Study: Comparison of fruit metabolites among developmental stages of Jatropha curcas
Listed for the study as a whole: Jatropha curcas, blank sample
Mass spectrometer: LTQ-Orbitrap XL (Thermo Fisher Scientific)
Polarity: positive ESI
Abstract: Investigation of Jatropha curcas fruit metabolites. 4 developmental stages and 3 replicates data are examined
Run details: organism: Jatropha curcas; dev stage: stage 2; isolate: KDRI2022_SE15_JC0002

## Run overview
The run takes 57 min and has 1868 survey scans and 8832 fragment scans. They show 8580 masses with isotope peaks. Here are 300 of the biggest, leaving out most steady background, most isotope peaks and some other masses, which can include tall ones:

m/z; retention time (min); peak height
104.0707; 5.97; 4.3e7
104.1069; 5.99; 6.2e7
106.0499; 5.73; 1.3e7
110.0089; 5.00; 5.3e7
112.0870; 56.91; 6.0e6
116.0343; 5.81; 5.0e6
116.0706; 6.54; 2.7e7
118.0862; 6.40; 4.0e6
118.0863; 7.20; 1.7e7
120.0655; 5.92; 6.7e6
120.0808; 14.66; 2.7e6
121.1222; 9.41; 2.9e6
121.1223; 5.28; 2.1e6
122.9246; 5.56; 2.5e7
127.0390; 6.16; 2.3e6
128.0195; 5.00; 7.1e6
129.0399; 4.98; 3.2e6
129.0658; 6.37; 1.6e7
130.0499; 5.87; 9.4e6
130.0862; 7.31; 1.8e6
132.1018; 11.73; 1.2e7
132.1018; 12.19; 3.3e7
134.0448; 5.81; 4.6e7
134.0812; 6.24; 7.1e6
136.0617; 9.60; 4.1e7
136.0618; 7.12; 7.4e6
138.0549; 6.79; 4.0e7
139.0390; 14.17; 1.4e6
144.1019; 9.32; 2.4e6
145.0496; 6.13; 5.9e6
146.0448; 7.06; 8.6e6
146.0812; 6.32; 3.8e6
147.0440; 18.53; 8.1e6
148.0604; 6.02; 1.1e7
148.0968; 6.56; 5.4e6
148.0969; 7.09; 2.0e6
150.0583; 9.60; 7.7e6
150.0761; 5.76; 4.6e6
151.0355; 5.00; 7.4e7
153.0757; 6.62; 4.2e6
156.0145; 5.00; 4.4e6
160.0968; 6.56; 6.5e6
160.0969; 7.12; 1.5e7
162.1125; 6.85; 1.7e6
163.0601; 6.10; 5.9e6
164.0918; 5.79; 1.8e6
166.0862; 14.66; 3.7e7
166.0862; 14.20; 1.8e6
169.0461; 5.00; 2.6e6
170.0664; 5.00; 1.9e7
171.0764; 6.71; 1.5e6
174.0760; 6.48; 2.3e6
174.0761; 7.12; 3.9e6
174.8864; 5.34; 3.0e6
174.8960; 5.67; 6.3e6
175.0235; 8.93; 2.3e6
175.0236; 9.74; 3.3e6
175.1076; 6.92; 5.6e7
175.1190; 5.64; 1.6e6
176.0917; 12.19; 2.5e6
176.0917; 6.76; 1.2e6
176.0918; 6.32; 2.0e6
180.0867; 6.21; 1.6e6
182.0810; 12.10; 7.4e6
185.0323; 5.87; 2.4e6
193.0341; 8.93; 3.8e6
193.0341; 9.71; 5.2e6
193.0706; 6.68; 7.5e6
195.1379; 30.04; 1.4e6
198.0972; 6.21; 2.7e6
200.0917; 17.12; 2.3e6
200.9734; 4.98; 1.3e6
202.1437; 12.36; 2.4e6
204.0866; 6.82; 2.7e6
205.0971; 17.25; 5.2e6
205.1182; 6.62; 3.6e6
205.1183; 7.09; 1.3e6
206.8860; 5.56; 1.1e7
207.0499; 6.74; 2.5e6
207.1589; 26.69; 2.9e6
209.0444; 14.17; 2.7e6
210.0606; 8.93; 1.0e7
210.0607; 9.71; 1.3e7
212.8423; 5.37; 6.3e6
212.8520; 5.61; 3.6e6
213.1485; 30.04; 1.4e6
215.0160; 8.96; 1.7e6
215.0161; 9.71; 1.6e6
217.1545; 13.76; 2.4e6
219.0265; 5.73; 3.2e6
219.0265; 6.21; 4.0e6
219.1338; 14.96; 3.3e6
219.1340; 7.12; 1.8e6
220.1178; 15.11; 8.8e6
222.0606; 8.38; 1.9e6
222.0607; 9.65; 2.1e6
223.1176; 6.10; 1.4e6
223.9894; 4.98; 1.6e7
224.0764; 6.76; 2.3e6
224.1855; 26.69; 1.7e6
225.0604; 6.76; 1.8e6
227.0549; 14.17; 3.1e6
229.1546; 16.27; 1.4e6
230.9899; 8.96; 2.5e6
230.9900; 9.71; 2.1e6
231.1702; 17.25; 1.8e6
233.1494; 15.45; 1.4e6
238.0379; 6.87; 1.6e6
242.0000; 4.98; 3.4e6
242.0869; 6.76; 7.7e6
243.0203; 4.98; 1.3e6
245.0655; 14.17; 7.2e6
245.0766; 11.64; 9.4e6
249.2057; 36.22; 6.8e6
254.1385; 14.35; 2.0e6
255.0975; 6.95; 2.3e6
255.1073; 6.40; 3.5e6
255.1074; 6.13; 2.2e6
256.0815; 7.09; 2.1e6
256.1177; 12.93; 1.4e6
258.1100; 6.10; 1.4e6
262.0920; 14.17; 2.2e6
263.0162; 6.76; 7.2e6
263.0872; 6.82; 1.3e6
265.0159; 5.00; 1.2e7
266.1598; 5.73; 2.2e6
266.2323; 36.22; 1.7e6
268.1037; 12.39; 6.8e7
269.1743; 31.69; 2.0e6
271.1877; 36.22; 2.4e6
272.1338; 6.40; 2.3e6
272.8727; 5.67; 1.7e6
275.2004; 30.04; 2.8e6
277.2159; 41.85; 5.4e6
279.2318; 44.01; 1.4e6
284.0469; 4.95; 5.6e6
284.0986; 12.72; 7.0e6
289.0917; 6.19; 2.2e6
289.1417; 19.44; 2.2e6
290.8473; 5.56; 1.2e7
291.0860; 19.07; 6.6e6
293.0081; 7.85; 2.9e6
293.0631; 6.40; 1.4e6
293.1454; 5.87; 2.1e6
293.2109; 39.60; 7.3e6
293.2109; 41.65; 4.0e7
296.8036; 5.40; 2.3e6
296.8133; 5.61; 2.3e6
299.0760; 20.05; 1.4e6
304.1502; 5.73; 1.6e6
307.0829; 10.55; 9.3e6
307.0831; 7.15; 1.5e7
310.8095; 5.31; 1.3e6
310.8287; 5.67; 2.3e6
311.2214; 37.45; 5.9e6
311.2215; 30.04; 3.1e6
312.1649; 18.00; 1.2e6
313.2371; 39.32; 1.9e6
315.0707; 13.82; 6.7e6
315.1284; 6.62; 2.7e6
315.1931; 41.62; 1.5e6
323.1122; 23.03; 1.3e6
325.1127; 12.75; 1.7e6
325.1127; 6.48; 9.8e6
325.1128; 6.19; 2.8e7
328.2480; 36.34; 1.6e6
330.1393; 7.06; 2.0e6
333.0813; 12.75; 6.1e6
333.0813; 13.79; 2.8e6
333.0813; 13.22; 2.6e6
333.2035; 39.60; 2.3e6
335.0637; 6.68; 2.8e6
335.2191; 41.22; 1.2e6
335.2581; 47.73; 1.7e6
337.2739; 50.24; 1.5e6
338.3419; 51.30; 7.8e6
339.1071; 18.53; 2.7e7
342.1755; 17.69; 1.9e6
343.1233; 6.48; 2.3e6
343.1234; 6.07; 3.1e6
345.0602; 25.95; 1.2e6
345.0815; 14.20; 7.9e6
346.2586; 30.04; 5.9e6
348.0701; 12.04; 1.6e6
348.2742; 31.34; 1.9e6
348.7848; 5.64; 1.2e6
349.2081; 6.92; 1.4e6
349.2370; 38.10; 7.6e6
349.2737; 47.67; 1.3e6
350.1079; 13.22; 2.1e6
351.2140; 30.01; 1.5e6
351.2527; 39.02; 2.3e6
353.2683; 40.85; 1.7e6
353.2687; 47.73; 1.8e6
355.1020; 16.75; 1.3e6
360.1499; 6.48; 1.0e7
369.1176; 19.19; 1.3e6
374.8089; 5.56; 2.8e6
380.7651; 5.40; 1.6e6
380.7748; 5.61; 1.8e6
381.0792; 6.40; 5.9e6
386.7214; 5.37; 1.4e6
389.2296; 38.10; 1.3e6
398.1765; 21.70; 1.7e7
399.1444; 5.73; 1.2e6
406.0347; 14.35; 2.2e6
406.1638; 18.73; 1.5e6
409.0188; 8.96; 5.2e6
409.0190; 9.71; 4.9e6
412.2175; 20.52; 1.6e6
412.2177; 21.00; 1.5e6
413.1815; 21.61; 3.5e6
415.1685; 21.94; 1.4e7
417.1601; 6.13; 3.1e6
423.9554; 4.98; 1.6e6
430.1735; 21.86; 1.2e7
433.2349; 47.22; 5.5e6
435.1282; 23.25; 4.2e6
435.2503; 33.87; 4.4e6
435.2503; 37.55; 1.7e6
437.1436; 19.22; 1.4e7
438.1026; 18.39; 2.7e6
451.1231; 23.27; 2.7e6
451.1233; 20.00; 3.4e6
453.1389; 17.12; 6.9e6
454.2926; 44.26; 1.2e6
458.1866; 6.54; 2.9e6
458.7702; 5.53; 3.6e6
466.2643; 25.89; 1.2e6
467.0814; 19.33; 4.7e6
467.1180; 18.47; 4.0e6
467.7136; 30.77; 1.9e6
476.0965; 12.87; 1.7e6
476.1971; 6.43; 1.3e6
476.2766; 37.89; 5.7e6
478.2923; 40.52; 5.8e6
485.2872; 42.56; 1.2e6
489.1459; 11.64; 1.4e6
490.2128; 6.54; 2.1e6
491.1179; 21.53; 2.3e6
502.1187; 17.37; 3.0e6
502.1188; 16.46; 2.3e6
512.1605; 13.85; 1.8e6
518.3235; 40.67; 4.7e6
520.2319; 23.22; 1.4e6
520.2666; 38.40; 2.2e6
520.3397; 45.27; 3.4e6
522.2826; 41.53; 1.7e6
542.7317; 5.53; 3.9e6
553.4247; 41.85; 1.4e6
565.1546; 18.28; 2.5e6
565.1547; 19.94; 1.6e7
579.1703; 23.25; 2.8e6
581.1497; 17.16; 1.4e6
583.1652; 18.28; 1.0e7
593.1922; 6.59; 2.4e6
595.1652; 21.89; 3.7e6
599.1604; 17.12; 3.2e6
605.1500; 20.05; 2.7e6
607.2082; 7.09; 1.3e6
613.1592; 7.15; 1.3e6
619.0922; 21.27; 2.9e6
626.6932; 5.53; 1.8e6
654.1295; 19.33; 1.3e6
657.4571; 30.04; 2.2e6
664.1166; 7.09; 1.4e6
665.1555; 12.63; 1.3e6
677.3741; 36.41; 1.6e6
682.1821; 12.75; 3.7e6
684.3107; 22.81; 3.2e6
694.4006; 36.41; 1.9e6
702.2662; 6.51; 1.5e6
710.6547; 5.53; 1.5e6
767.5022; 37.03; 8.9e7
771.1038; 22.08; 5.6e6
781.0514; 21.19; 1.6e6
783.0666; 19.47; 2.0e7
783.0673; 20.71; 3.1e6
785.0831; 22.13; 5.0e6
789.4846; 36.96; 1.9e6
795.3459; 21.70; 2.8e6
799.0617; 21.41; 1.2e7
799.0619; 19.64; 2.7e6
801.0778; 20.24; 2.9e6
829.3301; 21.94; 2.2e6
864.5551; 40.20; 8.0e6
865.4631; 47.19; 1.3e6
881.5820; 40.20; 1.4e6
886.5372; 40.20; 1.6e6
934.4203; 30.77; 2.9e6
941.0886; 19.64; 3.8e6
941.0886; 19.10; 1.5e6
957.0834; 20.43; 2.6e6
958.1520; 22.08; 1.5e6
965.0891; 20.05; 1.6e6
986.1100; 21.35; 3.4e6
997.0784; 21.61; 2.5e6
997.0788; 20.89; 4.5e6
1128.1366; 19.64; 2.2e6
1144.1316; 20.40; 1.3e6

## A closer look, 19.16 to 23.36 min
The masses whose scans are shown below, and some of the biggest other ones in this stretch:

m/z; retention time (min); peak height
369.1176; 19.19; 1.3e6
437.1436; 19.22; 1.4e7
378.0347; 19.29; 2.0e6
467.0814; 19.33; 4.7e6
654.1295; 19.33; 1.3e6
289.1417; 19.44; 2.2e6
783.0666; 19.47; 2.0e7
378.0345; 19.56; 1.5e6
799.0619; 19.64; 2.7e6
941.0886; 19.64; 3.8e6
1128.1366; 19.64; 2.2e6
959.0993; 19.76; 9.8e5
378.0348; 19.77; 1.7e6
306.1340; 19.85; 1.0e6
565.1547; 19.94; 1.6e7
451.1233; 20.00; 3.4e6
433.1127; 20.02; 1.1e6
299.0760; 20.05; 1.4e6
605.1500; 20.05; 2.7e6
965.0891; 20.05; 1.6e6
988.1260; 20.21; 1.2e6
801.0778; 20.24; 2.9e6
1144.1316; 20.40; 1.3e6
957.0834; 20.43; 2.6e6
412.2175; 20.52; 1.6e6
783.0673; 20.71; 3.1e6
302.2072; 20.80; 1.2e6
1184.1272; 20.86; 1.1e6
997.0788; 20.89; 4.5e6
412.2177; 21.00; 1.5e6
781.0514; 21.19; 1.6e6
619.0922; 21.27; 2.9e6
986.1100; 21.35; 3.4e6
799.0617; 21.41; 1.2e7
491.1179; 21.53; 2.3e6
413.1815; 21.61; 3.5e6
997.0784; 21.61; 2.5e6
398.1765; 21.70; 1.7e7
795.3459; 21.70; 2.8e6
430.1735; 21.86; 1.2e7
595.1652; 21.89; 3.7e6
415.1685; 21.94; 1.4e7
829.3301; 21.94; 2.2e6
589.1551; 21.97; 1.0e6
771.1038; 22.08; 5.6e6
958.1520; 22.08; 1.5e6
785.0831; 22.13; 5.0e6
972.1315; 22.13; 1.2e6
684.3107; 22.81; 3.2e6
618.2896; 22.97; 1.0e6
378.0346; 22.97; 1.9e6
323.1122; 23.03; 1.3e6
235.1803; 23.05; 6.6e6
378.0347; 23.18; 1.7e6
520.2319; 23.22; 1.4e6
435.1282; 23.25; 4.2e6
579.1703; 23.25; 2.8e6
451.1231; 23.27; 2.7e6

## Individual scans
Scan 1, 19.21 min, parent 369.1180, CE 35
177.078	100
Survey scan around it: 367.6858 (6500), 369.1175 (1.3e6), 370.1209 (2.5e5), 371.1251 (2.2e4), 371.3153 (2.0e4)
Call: Ion formula probably C17H21O9+. This scan alone may not settle the call. Some main peaks are unassigned, so the spectrum may be mixed.

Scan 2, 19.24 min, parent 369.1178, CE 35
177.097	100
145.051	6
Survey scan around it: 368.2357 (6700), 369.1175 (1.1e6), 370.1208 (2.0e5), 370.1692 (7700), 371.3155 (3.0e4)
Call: Ion formula probably C17H21O9+. This scan alone may not settle the call. Some main peaks are unassigned, so the spectrum may be mixed.

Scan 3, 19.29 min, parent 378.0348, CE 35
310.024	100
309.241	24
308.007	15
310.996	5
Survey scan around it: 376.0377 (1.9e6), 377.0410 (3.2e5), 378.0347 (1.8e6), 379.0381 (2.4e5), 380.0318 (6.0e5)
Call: Likely inorganic or metal-containing ion. This scan alone may not settle the call. (p = 0.78)

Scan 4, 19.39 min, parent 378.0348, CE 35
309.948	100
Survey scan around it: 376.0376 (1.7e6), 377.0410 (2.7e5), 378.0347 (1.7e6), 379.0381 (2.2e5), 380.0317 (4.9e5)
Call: Likely inorganic or metal-containing ion. This scan alone may not settle the call. (p = 0.78)

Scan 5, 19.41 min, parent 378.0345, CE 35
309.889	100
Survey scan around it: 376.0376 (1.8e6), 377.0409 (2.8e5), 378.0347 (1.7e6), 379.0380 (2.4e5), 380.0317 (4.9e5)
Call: Likely inorganic or metal-containing ion. This scan alone may not settle the call. (p = 0.78)

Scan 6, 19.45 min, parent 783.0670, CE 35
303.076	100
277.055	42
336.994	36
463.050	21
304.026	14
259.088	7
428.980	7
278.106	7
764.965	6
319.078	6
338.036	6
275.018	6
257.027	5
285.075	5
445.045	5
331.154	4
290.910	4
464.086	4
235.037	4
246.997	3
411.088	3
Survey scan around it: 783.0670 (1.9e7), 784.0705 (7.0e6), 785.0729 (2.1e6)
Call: Ion formula probably C34H23O22+. This scan alone may not settle the call. Some main peaks are unassigned, so the spectrum may be mixed.

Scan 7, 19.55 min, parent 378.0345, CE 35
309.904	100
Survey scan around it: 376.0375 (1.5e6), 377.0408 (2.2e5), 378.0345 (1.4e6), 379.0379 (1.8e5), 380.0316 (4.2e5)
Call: Likely inorganic or metal-containing ion. This scan alone may not settle the call. (p = 0.78)

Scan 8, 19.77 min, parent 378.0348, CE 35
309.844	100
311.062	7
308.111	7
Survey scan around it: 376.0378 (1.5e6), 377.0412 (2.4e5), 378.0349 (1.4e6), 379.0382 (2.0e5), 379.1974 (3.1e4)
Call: Likely inorganic or metal-containing ion. This scan alone may not settle the call. (p = 0.78)

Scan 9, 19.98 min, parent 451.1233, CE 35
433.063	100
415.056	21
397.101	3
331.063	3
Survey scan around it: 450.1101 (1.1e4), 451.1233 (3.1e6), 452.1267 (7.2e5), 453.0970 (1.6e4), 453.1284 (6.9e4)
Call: Ion formula probably C21H23O11+. This scan alone may not settle the call. Some main peaks are unassigned, so the spectrum may be mixed.

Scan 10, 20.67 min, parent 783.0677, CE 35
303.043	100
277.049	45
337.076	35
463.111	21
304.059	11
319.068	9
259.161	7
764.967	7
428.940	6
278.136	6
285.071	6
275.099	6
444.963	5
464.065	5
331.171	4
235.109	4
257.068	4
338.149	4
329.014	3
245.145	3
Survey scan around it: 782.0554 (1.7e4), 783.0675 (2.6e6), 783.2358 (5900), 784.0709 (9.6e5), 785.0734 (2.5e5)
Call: Ion formula probably C34H23O22+. This scan alone may not settle the call. (p = 0.79).
Peak assignments: m/z 277.049 C17H9O4+

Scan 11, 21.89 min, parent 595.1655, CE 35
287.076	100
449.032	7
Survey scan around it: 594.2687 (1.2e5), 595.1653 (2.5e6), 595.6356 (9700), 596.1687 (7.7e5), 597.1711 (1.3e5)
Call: Ion formula probably C27H31O15+. (p = 0.72).
Peak assignments: m/z 449.032 C19H13O13+; m/z 287.076 C12H15O8+

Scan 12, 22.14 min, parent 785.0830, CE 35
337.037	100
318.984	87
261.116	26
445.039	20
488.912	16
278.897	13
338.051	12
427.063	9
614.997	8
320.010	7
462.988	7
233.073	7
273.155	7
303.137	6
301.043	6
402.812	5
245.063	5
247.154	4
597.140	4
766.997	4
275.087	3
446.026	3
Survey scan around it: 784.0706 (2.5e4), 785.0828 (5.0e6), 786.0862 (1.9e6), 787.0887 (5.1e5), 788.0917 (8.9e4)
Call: Ion formula probably C34H25O22+. This scan alone may not settle the call. Some main peaks are unassigned, so the spectrum may be mixed.

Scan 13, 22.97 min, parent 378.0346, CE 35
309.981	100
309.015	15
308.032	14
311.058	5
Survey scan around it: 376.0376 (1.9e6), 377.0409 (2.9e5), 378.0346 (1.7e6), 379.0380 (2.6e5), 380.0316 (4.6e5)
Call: Likely inorganic or metal-containing ion. This scan alone may not settle the call. (p = 0.78)

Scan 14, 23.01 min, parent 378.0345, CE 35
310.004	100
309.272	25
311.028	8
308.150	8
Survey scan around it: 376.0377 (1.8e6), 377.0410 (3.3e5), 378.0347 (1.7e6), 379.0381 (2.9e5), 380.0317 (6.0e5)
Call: Likely inorganic or metal-containing ion. This scan alone may not settle the call. (p = 0.78)

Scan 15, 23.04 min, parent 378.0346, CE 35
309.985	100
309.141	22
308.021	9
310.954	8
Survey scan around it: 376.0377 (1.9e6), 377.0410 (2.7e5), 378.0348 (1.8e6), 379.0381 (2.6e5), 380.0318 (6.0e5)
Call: Likely inorganic or metal-containing ion. This scan alone may not settle the call. (p = 0.78)

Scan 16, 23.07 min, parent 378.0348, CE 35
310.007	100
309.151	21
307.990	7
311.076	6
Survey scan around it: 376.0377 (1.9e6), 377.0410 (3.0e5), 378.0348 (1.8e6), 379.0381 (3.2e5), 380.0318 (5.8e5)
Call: Likely inorganic or metal-containing ion. This scan alone may not settle the call. (p = 0.78)

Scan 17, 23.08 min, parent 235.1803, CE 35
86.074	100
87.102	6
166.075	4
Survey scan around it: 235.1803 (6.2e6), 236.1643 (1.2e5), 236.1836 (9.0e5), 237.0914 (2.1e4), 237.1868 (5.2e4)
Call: Ion formula probably C14H23N2O+. (p = 0.61)

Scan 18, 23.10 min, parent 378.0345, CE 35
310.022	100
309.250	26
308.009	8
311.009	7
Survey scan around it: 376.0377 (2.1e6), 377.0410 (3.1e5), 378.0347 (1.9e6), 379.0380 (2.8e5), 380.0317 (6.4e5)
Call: Likely inorganic or metal-containing ion. This scan alone may not settle the call. (p = 0.78)

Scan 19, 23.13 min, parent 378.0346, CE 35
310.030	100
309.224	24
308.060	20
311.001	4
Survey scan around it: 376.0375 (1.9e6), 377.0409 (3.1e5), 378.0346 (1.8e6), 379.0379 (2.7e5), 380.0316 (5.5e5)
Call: Likely inorganic or metal-containing ion. This scan alone may not settle the call. (p = 0.78)

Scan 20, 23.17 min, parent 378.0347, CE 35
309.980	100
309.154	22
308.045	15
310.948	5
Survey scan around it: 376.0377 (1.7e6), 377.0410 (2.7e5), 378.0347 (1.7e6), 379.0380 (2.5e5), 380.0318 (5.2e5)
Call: Likely inorganic or metal-containing ion. (p = 0.80)

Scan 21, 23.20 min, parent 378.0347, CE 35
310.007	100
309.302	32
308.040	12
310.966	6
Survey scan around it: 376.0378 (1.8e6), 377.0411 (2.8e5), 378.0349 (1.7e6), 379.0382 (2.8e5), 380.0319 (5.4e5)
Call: Likely inorganic or metal-containing ion. This scan alone may not settle the call. (p = 0.78)

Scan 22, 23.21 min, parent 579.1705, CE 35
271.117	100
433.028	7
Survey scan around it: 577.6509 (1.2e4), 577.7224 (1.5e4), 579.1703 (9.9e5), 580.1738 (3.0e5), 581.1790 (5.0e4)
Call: Ion formula probably C27H31O14+. This scan alone may not settle the call. (p = 0.88).
Peak assignments: m/z 271.117 C13H19O6+
Ranked candidates: Rhoifolin, CC1OC(OC2C(Oc3cc(O)c4c(=O)cc(-c5ccc(O)cc5)oc4c3)OC(CO)C(O)C2O)C(O)C(O)C1O as [M+H]+ (21%); pelargonidin-3-O-rutinoside, CC1OC(OCC2OC(Oc3cc4c(O)cc(O)cc4[o+]c3-c3ccc(O)cc3)C(O)C(O)C2O)C(O)C(O)C1O as [M]+ (4%); none of these (75%)

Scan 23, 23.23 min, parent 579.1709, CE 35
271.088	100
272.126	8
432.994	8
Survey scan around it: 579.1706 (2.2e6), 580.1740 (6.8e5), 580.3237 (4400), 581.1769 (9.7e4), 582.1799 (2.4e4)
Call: Ion formula probably C27H31O14+. This scan alone may not settle the call. Some main peaks are unassigned, so the spectrum may be mixed.

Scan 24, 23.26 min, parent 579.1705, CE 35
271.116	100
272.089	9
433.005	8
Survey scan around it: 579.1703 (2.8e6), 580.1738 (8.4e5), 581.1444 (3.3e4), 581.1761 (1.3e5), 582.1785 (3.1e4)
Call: Ion formula probably C27H31O14+. This scan alone may not settle the call. (p = 0.88).
Peak assignments: m/z 271.116 C13H19O6+
Ranked candidates: Rhoifolin, CC1OC(OC2C(Oc3cc(O)c4c(=O)cc(-c5ccc(O)cc5)oc4c3)OC(CO)C(O)C2O)C(O)C(O)C1O as [M+H]+ (21%); pelargonidin-3-O-rutinoside, CC1OC(OCC2OC(Oc3cc4c(O)cc(O)cc4[o+]c3-c3ccc(O)cc3)C(O)C(O)C2O)C(O)C(O)C1O as [M]+ (4%); none of these (75%)

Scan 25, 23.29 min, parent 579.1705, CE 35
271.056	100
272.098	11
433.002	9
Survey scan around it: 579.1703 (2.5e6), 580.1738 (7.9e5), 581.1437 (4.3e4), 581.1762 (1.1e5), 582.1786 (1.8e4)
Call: Ion formula probably C27H31O14+. This scan alone may not settle the call. (p = 0.88).
Ranked candidates: Rhoifolin, CC1OC(OC2C(Oc3cc(O)c4c(=O)cc(-c5ccc(O)cc5)oc4c3)OC(CO)C(O)C2O)C(O)C(O)C1O as [M+H]+ (21%); pelargonidin-3-O-rutinoside, CC1OC(OCC2OC(Oc3cc4c(O)cc(O)cc4[o+]c3-c3ccc(O)cc3)C(O)C(O)C2O)C(O)C(O)C1O as [M]+ (4%); none of these (75%)

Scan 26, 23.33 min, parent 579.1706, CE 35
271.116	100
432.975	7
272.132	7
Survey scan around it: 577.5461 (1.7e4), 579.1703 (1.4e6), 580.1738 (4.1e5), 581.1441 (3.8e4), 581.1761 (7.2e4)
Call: Ion formula probably C27H31O14+. This scan alone may not settle the call. (p = 0.88).
Peak assignments: m/z 271.116 C13H19O6+
Ranked candidates: Rhoifolin, CC1OC(OC2C(Oc3cc(O)c4c(=O)cc(-c5ccc(O)cc5)oc4c3)OC(CO)C(O)C2O)C(O)C(O)C1O as [M+H]+ (21%); pelargonidin-3-O-rutinoside, CC1OC(OCC2OC(Oc3cc4c(O)cc(O)cc4[o+]c3-c3ccc(O)cc3)C(O)C(O)C2O)C(O)C(O)C1O as [M]+ (4%); none of these (75%)

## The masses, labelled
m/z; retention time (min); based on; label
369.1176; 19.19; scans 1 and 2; tentatively C17H21O9+ (the spectrum may be mixed)
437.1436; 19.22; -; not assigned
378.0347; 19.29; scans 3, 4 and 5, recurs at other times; probably an inorganic or metal-containing ion (perhaps background, or a peak's tail)
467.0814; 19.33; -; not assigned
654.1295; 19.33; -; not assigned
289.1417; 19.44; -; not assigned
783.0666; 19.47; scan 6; tentatively C34H23O22+ (the spectrum may be mixed)
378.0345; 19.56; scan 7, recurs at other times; probably an inorganic or metal-containing ion (perhaps background, or a peak's tail)
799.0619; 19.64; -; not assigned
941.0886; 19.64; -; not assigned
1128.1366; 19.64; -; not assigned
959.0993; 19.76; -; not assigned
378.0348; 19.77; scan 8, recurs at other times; probably an inorganic or metal-containing ion (perhaps background, or a peak's tail)
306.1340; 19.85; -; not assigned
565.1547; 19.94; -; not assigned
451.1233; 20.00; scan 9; tentatively C21H23O11+ (the spectrum may be mixed)
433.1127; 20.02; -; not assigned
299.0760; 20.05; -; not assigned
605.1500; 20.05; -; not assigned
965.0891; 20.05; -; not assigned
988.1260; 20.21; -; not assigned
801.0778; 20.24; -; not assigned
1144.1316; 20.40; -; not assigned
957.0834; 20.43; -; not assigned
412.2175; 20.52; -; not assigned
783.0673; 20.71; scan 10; tentatively C34H23O22+
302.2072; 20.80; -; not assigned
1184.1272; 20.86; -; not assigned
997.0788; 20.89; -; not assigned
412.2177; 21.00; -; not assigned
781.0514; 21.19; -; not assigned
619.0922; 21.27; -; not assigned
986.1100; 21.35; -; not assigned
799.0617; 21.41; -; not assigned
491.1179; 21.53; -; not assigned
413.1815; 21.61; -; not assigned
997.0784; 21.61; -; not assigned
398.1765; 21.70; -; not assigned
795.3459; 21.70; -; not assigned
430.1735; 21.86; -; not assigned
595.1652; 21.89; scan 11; tentatively C27H31O15+
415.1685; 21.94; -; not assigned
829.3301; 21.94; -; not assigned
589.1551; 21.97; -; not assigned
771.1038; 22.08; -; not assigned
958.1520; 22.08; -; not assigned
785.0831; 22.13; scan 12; tentatively C34H25O22+ (the spectrum may be mixed)
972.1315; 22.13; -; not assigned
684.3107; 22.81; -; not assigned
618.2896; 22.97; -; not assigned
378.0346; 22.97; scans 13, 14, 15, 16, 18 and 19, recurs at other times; probably an inorganic or metal-containing ion (perhaps background, or a peak's tail)
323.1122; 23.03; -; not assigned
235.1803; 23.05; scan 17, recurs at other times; tentatively C14H23N2O+ (perhaps background, or a peak's tail)
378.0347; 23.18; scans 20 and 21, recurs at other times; probably an inorganic or metal-containing ion (perhaps background, or a peak's tail)
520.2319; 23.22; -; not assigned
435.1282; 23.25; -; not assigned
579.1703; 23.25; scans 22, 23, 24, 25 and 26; tentatively C27H31O14+
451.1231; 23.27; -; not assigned